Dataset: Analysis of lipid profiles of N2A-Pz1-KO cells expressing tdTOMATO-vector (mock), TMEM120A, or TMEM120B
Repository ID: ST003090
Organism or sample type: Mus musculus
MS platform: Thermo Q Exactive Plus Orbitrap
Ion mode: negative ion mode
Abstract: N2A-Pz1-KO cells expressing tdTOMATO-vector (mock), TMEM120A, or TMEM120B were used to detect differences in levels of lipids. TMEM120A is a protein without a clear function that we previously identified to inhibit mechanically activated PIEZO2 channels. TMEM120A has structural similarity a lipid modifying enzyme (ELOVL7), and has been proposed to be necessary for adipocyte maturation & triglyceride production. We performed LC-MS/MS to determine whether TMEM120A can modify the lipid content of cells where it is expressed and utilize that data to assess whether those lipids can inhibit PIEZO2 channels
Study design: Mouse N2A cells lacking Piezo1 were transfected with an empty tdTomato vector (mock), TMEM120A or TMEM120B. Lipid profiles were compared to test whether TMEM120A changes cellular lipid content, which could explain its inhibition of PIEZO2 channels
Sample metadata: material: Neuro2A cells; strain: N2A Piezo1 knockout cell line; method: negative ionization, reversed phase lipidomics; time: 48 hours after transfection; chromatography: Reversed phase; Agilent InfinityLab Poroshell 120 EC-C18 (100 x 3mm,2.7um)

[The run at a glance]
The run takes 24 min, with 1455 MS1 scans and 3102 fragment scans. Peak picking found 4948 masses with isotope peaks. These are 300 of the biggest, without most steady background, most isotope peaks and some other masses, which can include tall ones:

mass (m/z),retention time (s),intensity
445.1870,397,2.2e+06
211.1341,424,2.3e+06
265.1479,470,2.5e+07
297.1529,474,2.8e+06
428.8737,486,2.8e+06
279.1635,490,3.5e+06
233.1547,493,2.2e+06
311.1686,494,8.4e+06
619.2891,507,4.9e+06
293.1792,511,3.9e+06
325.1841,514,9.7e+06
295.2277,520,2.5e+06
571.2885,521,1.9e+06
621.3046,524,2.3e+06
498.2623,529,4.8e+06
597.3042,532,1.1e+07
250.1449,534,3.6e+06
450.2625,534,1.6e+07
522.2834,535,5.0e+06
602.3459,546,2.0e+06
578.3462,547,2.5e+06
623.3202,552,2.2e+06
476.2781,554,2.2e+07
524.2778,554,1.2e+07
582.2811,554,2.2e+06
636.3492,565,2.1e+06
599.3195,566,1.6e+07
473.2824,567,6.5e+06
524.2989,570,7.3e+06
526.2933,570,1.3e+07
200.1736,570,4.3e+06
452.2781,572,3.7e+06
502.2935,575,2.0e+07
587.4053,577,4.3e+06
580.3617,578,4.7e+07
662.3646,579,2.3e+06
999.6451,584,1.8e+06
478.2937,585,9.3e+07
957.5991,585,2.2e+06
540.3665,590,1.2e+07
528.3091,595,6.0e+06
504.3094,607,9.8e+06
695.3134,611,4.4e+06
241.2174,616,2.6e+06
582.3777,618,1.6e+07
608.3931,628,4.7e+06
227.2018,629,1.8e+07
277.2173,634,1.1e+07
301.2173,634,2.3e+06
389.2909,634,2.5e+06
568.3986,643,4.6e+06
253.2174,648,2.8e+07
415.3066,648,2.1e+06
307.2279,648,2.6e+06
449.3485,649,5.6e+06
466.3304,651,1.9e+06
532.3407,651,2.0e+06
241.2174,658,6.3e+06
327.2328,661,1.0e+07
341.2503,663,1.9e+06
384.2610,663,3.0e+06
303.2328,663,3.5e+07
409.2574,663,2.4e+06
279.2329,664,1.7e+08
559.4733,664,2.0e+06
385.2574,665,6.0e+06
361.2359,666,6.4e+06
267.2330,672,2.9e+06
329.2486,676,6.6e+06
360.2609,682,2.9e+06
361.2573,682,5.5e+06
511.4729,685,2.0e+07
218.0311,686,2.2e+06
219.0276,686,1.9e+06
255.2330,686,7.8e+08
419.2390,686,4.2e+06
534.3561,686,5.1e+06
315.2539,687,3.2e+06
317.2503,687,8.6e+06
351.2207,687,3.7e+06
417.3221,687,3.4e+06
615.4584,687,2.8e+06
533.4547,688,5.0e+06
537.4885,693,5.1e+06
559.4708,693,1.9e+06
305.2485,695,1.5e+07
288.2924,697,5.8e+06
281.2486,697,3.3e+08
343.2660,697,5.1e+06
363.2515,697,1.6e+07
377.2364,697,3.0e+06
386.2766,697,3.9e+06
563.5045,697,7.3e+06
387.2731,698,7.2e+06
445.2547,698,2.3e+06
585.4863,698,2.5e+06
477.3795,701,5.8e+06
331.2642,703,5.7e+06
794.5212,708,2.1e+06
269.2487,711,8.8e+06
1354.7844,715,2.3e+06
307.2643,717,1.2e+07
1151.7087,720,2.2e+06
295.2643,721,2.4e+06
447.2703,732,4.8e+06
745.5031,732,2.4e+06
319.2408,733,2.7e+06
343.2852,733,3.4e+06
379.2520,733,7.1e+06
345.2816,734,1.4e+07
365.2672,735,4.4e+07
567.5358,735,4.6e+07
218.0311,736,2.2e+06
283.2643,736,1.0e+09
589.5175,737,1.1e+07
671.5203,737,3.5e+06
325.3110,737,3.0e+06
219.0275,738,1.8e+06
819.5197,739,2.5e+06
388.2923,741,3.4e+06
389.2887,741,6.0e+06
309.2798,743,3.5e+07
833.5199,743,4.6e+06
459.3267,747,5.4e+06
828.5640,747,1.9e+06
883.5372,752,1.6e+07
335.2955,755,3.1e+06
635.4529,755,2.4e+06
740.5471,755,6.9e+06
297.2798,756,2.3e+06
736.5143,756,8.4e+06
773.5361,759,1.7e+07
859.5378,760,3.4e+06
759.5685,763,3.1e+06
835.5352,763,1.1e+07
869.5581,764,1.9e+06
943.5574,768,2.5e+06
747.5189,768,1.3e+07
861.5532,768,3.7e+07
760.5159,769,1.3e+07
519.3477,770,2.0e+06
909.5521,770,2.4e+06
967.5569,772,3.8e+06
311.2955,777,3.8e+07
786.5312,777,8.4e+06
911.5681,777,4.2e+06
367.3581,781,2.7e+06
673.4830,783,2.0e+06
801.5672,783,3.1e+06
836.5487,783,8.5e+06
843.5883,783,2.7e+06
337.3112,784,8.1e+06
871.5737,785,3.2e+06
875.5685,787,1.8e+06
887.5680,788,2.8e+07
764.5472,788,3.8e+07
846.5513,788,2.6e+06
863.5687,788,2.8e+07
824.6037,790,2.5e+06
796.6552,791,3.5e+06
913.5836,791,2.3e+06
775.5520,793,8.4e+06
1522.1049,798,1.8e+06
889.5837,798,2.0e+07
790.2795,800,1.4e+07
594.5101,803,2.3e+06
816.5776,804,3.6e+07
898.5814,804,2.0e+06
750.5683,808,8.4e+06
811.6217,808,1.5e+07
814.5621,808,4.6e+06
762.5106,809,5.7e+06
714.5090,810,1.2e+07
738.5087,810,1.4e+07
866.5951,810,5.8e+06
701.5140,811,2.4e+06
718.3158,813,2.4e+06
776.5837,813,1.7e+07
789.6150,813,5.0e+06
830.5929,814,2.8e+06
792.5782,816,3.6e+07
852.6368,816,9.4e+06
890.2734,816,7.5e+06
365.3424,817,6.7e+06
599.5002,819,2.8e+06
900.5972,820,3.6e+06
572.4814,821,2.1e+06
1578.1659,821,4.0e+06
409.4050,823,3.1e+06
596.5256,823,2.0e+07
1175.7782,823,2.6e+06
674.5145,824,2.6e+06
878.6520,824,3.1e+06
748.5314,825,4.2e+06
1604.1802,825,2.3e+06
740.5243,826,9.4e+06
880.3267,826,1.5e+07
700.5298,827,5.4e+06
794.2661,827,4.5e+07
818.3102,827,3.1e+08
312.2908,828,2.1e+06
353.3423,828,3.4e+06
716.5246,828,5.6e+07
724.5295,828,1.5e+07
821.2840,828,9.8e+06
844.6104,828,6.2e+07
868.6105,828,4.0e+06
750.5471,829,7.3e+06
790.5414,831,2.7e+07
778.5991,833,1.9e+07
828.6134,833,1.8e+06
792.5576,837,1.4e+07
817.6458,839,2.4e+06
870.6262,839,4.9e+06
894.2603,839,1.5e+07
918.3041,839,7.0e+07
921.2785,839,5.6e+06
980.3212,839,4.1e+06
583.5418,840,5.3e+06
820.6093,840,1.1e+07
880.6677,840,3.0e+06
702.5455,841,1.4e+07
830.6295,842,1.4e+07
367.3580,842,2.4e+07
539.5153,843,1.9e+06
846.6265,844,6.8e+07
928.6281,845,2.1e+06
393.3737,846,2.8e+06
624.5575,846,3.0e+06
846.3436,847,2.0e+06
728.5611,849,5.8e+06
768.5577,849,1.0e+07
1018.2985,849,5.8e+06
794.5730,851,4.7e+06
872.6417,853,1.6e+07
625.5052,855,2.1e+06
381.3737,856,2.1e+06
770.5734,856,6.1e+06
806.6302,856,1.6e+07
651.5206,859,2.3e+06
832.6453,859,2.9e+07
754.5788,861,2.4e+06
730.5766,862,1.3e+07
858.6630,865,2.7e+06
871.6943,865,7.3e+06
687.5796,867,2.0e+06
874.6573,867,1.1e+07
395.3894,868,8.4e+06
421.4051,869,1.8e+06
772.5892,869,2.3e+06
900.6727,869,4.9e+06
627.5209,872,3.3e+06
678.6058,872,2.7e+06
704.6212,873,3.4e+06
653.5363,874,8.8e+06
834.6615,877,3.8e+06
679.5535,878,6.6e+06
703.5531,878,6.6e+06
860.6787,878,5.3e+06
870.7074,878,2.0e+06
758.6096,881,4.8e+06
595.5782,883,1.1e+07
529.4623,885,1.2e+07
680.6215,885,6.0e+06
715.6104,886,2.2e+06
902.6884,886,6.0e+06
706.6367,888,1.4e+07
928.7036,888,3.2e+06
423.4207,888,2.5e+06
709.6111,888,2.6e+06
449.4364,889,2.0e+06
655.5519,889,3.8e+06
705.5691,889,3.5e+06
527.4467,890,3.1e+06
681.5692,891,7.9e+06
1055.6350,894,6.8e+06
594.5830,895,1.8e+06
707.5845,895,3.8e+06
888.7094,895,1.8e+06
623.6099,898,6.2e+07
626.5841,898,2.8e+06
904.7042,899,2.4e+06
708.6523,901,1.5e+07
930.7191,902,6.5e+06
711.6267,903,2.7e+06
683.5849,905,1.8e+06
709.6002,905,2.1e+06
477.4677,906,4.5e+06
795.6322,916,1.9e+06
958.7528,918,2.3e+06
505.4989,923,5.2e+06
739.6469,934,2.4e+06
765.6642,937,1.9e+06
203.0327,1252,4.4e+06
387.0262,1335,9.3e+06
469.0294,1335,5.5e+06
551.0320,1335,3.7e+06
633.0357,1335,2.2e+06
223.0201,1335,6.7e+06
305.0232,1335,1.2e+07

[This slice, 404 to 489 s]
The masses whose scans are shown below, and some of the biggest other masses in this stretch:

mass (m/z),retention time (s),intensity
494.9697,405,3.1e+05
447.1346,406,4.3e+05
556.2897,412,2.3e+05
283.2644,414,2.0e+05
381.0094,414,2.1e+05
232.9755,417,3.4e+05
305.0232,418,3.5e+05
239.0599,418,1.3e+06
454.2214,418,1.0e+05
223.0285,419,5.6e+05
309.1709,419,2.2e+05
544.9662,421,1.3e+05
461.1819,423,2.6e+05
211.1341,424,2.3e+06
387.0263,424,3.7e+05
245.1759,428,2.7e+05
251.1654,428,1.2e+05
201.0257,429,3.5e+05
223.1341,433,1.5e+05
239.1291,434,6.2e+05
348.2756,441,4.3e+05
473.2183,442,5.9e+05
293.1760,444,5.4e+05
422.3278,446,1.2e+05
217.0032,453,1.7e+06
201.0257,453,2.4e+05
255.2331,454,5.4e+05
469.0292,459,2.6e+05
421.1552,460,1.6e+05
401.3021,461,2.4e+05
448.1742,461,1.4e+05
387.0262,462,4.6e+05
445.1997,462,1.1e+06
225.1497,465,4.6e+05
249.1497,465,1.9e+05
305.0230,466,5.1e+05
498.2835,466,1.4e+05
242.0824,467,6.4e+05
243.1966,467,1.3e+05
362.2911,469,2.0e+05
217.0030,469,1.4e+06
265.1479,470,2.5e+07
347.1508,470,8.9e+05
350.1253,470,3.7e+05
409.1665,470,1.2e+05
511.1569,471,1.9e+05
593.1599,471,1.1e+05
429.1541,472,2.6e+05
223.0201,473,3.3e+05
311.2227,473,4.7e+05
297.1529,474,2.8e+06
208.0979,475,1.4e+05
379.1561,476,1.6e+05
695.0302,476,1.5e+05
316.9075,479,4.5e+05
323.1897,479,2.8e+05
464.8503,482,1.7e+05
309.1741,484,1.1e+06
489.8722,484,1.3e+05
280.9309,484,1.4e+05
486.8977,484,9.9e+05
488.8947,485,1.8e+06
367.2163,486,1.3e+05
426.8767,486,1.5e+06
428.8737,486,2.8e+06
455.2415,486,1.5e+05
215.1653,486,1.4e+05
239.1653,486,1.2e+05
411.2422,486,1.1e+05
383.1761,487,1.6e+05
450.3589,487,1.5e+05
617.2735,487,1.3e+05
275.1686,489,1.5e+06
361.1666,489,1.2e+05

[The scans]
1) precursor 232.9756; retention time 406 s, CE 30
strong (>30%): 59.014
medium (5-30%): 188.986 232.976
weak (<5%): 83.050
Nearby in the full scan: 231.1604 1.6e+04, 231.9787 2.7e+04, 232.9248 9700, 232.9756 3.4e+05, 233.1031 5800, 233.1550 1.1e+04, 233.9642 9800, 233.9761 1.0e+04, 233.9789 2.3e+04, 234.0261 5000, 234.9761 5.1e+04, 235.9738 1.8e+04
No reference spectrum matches. Ranked ion formulas (unconfirmed): C7H5O7S- 0.39. Precursor loses CO2 to 188.986. Low-mass fragments fit 59.014 C2H3O2-.

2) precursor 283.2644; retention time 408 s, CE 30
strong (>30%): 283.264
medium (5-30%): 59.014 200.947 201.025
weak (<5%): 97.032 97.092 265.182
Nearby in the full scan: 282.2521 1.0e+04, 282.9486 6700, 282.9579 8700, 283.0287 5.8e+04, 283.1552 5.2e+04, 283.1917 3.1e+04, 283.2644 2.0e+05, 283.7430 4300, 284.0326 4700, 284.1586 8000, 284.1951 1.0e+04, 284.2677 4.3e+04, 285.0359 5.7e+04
Likely formula C18H36O2 ([M-H]-, ion C18H35O2-).

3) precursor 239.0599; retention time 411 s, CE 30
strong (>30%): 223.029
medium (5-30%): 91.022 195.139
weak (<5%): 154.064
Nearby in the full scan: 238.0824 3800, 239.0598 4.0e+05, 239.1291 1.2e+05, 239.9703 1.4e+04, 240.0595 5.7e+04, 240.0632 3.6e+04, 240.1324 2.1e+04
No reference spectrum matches. Ranked ion formulas (unconfirmed): C8H15O6S- 0.88. The first would be C8H16O6S as [M-H]-. Assuming C8H15O6S-: assigned ions: 223.029 C7H11O6S-, 91.022 C3H7OS-.

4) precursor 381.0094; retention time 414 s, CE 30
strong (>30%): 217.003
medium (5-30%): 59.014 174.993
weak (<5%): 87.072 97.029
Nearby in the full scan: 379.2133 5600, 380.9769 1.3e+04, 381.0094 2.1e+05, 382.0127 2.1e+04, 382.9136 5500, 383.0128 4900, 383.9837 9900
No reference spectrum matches. Ranked ion formulas (unconfirmed): C11H13N2O9S2- 0.10. Low-mass fragments fit 59.014 C2H3O2-.

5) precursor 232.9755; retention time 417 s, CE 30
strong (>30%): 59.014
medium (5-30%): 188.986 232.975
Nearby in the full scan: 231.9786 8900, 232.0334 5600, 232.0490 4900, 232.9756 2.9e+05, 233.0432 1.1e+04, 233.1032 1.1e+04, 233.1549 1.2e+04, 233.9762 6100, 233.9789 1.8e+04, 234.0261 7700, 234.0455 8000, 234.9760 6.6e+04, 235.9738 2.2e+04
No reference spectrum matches. Ranked ion formulas (unconfirmed): C7H5O7S- 0.32. Precursor loses CO2 to 188.986. Low-mass fragments fit 59.014 C2H3O2-.

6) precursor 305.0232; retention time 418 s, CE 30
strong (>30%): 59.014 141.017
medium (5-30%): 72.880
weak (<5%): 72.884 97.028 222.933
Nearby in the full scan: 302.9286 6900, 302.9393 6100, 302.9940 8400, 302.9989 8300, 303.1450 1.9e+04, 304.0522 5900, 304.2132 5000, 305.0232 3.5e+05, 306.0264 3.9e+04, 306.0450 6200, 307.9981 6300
Probably not a sample metabolite as such: salt cluster ion, C8H12O8Na3-.

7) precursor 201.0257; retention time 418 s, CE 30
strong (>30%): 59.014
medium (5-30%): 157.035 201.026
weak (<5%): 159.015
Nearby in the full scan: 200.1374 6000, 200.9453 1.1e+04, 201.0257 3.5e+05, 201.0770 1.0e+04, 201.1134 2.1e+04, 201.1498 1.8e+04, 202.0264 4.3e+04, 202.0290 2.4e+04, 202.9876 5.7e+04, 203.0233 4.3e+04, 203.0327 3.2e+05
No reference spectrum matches. Ranked ion formulas (unconfirmed): C5H5N4O5- 0.15.

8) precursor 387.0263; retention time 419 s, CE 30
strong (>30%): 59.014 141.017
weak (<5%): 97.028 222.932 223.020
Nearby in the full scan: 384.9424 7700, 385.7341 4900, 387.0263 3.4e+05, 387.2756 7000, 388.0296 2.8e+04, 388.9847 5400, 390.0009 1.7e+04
Probably not a sample metabolite as such: salt cluster ion, C10H15O10Na4-.

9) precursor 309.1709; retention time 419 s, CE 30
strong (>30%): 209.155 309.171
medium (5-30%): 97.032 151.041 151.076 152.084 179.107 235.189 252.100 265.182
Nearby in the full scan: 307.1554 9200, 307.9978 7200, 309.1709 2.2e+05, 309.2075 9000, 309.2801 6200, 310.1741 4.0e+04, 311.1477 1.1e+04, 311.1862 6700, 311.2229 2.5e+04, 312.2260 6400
Likely formula C17H26O5 ([M-H]-, ion C17H25O5-).
Peaks: 309.171: C17H25O5- precursor; 265.182: C16H25O3- (loss of CO2); 252.100: C13H16O5-•; 209.155: C13H21O2-; 179.107: C11H15O2-; 152.084: C9H12O2-•; 151.076: C9H11O2-; 151.041: C8H7O3-

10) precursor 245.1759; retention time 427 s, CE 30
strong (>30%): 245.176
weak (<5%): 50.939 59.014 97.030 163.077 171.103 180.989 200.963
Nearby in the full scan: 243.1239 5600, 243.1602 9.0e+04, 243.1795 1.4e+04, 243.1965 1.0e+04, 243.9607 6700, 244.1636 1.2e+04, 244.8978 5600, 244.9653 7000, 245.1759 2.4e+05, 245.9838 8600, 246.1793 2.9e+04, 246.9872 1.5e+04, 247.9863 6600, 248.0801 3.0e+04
The ion is C13H25O4-.
Peaks: 245.176: C13H25O4- precursor; 171.103: C9H15O3- (loss of C4H10O); 97.030: C5H5O2-; 59.014: C2H3O2-

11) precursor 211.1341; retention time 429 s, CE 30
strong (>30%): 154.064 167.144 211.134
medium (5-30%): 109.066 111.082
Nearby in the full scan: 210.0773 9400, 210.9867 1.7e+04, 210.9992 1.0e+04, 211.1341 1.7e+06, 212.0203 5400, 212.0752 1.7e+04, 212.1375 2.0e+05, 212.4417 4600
The ion is C12H19O3-.
Peaks: 211.134: C12H19O3- precursor; 167.144: C11H19O- (loss of CO2); 154.064: C8H10O3-•; 111.082: C7H11O-; 109.066: C7H9O-

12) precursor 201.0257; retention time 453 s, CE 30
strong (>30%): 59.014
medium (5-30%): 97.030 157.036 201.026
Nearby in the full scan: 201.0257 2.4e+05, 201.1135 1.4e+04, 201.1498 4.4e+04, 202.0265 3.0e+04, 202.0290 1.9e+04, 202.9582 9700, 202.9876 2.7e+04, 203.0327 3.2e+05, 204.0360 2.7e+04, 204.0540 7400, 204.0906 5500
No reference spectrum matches. Ranked ion formulas (unconfirmed): C5H13O4S2- 0.19.

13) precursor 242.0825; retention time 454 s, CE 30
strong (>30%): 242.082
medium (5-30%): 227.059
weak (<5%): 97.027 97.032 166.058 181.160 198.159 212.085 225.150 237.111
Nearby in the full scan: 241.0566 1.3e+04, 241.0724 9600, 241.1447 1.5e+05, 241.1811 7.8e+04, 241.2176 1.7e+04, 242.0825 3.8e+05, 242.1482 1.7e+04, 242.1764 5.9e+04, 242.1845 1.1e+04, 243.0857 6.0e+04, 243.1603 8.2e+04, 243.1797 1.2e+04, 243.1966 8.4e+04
Likely formula C14H13NO3 ([M-H]-, ion C14H12NO3-).
Peaks: 242.082: C14H12NO3- precursor; 227.059: C13H9NO3-•

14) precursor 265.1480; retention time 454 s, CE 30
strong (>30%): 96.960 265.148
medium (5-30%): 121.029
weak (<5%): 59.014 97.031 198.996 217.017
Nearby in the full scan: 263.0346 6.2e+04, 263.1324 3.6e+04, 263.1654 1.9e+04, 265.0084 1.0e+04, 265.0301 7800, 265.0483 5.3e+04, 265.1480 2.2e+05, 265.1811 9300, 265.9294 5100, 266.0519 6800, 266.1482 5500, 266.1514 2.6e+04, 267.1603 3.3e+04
Likely Dodecyl sulfate, CCCCCCCCCCCCOS(=O)(=O)O or a close isomer (C12H26O4S, [M-H]-). Likely class: Organic sulfuric acids and derivatives.
Peaks: 265.148: C12H25O4S- precursor; 96.960: HO4S-; 59.014: C2H3O2-

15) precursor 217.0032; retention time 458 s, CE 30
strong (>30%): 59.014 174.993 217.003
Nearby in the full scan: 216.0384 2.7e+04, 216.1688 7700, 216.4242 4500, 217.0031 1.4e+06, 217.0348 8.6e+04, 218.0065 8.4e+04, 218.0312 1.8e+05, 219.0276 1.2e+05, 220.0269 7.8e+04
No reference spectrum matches. Ranked ion formulas (unconfirmed): C6H6N2O5P- 0.18. Precursor loses C2H2O to 174.993. Low-mass fragments fit 59.014 C2H3O2-.

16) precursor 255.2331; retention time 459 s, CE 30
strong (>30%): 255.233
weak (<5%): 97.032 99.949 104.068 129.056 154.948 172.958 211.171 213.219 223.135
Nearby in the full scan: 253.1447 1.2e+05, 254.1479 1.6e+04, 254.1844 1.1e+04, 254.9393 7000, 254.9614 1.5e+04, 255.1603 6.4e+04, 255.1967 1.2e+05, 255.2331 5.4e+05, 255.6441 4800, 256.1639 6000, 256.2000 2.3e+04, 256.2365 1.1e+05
Ion formula probably C16H31O2-. A better scan would help confirm this.

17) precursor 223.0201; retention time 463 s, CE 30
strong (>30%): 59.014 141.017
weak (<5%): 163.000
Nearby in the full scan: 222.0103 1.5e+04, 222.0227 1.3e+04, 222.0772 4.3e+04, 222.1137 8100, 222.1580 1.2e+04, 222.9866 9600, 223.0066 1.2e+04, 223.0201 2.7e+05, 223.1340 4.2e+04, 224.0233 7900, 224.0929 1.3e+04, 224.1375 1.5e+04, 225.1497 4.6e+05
Probably not a sample metabolite as such: salt cluster ion, C6H9O6Na2-.

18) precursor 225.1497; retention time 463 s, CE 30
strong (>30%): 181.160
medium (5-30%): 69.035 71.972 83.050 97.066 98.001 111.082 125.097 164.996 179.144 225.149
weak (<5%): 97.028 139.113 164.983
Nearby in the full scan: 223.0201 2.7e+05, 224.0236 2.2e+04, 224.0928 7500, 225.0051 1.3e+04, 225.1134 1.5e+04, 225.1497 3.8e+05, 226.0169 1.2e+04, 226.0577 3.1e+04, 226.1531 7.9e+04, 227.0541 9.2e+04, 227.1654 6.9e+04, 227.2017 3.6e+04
The ion is C13H21O3-.
Peaks: 225.149: C13H21O3- precursor; 181.160: C12H21O- (loss of CO2); 179.144: C12H19O- (loss of CH2O2); 125.097: C8H13O-; 111.082: C7H11O-; 97.066: C6H9O-; 83.050: C5H7O-; 69.035: C4H5O-

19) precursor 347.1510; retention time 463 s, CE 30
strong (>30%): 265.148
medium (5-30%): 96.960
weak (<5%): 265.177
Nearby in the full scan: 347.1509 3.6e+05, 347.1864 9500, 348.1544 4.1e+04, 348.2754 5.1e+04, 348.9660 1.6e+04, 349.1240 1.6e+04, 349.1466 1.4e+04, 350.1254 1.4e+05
Comes out with scan 14, and the two masses fit one molecule, C12H26O4S, as [M-H]- there and [M-H+CH3COONa]- here. The ion is then C14H28NaO6S-.
Peaks: 265.148: C12H25O4S- (loss of C2H3NaO2); 96.960: HO4S-

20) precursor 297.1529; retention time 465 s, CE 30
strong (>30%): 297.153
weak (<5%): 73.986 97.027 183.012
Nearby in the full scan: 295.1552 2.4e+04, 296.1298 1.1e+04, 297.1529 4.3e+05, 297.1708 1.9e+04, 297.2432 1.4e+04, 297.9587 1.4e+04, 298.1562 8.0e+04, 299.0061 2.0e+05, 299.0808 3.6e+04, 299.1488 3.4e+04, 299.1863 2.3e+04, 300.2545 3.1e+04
Likely formula C16H26O3S ([M-H]-, ion C16H25O3S-). Likely class: Benzene and substituted derivatives. A better scan would help confirm this.
Peaks: 297.153: C16H25O3S- precursor; 183.012: C8H7O3S-
Ranked candidates for C16H26O3S [M-H]-: 4-decan-2-ylbenzenesulfonic acid, CCCCCCCCC(C)c1ccc(S(=O)(=O)O)cc1 (0.16); 4-decan-3-ylbenzenesulfonic acid, CCCCCCCC(CC)c1ccc(S(=O)(=O)O)cc1 (0.06); C10-LAS, CCCCCCC(CCC)c1ccc(S(=O)(=O)O)cc1 (0.04); 4-decan-5-ylbenzenesulfonic acid, CCCCCC(CCCC)c1ccc(S(=O)(=O)O)cc1 (0.03); something else (0.71)

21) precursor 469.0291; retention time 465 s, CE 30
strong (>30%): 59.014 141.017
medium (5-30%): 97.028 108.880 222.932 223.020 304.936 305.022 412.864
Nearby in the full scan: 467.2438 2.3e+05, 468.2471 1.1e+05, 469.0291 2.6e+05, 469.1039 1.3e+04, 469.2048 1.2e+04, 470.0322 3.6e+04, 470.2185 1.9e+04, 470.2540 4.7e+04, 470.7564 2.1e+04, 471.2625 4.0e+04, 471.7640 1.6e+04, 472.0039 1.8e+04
Probably not a sample metabolite as such: salt cluster ion, C12H18O12Na5-.

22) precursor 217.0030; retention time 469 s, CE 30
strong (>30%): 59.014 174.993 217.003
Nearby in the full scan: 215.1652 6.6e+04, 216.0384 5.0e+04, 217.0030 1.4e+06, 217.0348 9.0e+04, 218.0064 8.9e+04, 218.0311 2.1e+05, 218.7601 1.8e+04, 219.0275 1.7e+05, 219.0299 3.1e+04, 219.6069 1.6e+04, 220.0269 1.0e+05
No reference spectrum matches. Ranked ion formulas (unconfirmed): C6H6N2O5P- 0.18. Precursor loses C2H2O to 174.993. Low-mass fragments fit 59.014 C2H3O2-.

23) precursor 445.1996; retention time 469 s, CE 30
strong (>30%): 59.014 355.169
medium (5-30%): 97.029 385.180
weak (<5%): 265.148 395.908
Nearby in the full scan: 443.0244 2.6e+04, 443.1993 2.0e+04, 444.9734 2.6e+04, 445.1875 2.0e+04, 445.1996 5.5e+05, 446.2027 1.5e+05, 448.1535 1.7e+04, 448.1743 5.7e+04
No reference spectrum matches. Ranked ion formulas (unconfirmed): C23H29N2O7- 0.53. The first would be C23H30N2O7 as [M-H]-. Assuming C23H29N2O7-: fragments: 385.180 C21H25N2O5-, 355.169 C20H23N2O4-, 97.029 C5H5O2-, 59.014 C2H3O2-. Precursor loses C2H4O2 to 385.180.

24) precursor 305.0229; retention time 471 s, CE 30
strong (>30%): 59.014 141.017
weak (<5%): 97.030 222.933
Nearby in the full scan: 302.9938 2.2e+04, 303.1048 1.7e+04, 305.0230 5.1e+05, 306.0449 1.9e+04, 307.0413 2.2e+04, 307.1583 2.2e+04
Probably not a sample metabolite as such: salt cluster ion, C8H12O8Na3-.

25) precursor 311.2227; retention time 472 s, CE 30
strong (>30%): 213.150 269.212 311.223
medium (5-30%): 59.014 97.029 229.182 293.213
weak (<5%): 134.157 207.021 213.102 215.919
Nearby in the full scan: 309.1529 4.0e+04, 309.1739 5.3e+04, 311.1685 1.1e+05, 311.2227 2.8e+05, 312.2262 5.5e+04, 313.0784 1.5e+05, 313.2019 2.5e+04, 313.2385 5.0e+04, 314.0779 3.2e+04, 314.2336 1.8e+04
Likely formula C18H32O4 ([M-H]-, ion C18H31O4-).
Peaks: 311.223: C18H31O4- precursor; 293.213: C18H29O3- (loss of H2O); 269.212: C16H29O3- (loss of C2H2O); 229.182: C13H25O3- (loss of C5H6O); 213.150: C12H21O3- (loss of C6H10O); 97.029: C5H5O2-; 59.014: C2H3O2-

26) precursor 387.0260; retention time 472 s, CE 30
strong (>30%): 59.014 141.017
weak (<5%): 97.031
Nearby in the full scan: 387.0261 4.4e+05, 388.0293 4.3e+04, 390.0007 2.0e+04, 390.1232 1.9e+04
Probably not a sample metabolite as such: salt cluster ion, C10H15O10Na4-.

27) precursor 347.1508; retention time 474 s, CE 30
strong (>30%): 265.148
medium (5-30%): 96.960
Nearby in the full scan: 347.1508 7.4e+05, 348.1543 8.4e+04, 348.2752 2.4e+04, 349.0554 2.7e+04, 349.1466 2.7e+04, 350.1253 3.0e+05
This mass peaks at the same time as that of scan 14, and together they fit one molecule, C12H26O4S, as [M-H]- there and [M-H+CH3COONa]- here. That would make the ion C14H28NaO6S-.
Peaks: 265.148: C12H25O4S- (loss of C2H3NaO2); 96.960: HO4S-

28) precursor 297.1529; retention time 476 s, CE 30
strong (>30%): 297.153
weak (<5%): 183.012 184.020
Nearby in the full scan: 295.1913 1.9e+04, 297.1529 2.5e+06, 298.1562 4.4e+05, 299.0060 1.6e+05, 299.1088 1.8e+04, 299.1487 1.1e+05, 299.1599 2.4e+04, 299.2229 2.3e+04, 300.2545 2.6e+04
Likely formula C16H26O3S ([M-H]-, ion C16H25O3S-). Likely class: Benzene and substituted derivatives.
Peaks: 297.153: C16H25O3S- precursor; 184.020: C8H8O3S-•; 183.012: C8H7O3S-
Ranked candidates for C16H26O3S [M-H]-: 4-decan-2-ylbenzenesulfonic acid, CCCCCCCCC(C)c1ccc(S(=O)(=O)O)cc1 (0.18); 4-decan-3-ylbenzenesulfonic acid, CCCCCCCC(CC)c1ccc(S(=O)(=O)O)cc1 (0.07); C10-LAS, CCCCCCC(CCC)c1ccc(S(=O)(=O)O)cc1 (0.05); 4-decan-5-ylbenzenesulfonic acid, CCCCCC(CCCC)c1ccc(S(=O)(=O)O)cc1 (0.03); something else (0.67)

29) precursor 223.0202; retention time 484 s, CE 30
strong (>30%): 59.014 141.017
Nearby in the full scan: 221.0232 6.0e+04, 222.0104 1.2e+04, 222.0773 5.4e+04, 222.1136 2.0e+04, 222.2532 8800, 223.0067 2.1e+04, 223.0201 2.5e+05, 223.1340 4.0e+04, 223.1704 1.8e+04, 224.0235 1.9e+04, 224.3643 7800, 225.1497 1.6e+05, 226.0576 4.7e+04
Probably not a sample metabolite as such: salt cluster ion, C6H9O6Na2-.

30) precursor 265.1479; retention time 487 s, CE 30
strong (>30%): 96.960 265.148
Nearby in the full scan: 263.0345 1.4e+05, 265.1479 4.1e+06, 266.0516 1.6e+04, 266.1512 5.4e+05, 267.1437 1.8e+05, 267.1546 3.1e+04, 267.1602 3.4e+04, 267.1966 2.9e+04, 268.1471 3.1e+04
Likely formula C12H26O4S ([M-H]-, ion C12H25O4S-). Likely class: Organic sulfuric acids and derivatives.
Peaks: 265.148: C12H25O4S- precursor; 96.960: HO4S-

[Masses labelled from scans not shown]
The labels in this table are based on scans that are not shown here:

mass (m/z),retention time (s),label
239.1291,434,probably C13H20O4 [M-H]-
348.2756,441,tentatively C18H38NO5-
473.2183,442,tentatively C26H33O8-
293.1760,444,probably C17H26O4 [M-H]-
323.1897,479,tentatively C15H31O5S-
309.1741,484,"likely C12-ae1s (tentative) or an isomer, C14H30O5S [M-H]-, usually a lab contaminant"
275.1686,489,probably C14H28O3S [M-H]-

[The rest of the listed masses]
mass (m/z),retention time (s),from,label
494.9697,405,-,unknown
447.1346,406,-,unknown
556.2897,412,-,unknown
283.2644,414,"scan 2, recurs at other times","probably C18H36O2 [M-H]- (perhaps background, or a peak's tail)"
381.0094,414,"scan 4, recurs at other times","unknown (perhaps background, or a peak's tail)"
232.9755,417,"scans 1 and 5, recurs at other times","unknown (perhaps background, or a peak's tail)"
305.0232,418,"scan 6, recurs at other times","probably a salt cluster ion (perhaps background, or a peak's tail)"
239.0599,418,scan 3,unknown
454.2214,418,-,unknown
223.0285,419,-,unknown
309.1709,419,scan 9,probably C17H26O5 [M-H]-
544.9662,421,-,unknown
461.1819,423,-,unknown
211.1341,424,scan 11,C12H19O3-
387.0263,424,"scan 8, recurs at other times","probably a salt cluster ion (perhaps background, or a peak's tail)"
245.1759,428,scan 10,C13H25O4-
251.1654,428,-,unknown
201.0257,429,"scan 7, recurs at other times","unknown (perhaps background, or a peak's tail)"
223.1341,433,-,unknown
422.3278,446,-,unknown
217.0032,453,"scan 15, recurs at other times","unknown (perhaps background, or a peak's tail)"
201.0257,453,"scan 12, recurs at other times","unknown (perhaps background, or a peak's tail)"
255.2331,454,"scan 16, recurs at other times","tentatively C16H31O2- (perhaps background, or a peak's tail)"
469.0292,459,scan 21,probably a salt cluster ion
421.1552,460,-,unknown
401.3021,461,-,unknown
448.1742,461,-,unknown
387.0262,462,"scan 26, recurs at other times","probably a salt cluster ion (perhaps background, or a peak's tail)"
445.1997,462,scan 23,unknown
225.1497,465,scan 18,C13H21O3-
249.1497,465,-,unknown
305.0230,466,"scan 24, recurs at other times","probably a salt cluster ion (perhaps background, or a peak's tail)"
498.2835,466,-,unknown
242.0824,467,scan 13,probably C14H13NO3 [M-H]-
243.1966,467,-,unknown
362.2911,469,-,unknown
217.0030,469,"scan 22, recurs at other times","unknown (perhaps background, or a peak's tail)"
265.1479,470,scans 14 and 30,"likely Dodecyl sulfate or an isomer, C12H26O4S [M-H]-, usually a lab contaminant"
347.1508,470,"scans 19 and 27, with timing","probably [M-H+CH3COONa]- of the molecule that gives 265.1479 (likely Dodecyl sulfate or an isomer), usually a lab contaminant"
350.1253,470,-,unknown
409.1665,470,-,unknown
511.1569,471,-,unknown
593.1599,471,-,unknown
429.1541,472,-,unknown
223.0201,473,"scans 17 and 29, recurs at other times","probably a salt cluster ion (perhaps background, or a peak's tail)"
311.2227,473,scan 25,probably C18H32O4 [M-H]-
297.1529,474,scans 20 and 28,probably C16H26O3S [M-H]-
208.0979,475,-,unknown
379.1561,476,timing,probably [M-H+CH3COONa]- of the molecule that gives 297.1529 (C16H26O3S)
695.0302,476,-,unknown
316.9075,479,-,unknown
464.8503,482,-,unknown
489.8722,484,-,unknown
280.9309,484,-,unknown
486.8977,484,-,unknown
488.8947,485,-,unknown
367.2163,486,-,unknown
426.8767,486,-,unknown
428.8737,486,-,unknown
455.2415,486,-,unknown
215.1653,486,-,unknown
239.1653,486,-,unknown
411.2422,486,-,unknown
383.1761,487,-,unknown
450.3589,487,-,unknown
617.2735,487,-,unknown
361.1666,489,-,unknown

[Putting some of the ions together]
- At 470 s, 2 masses probably come from one molecule, likely Dodecyl sulfate or an isomer (C12H26O4S), usually a lab contaminant: 265.1479 [M-H]- and 347.1508 [M-H+CH3COONa]-.
- At 474 s, 2 masses probably come from one molecule, C16H26O3S: 297.1529 [M-H]- and 379.1561 [M-H+CH3COONa]-.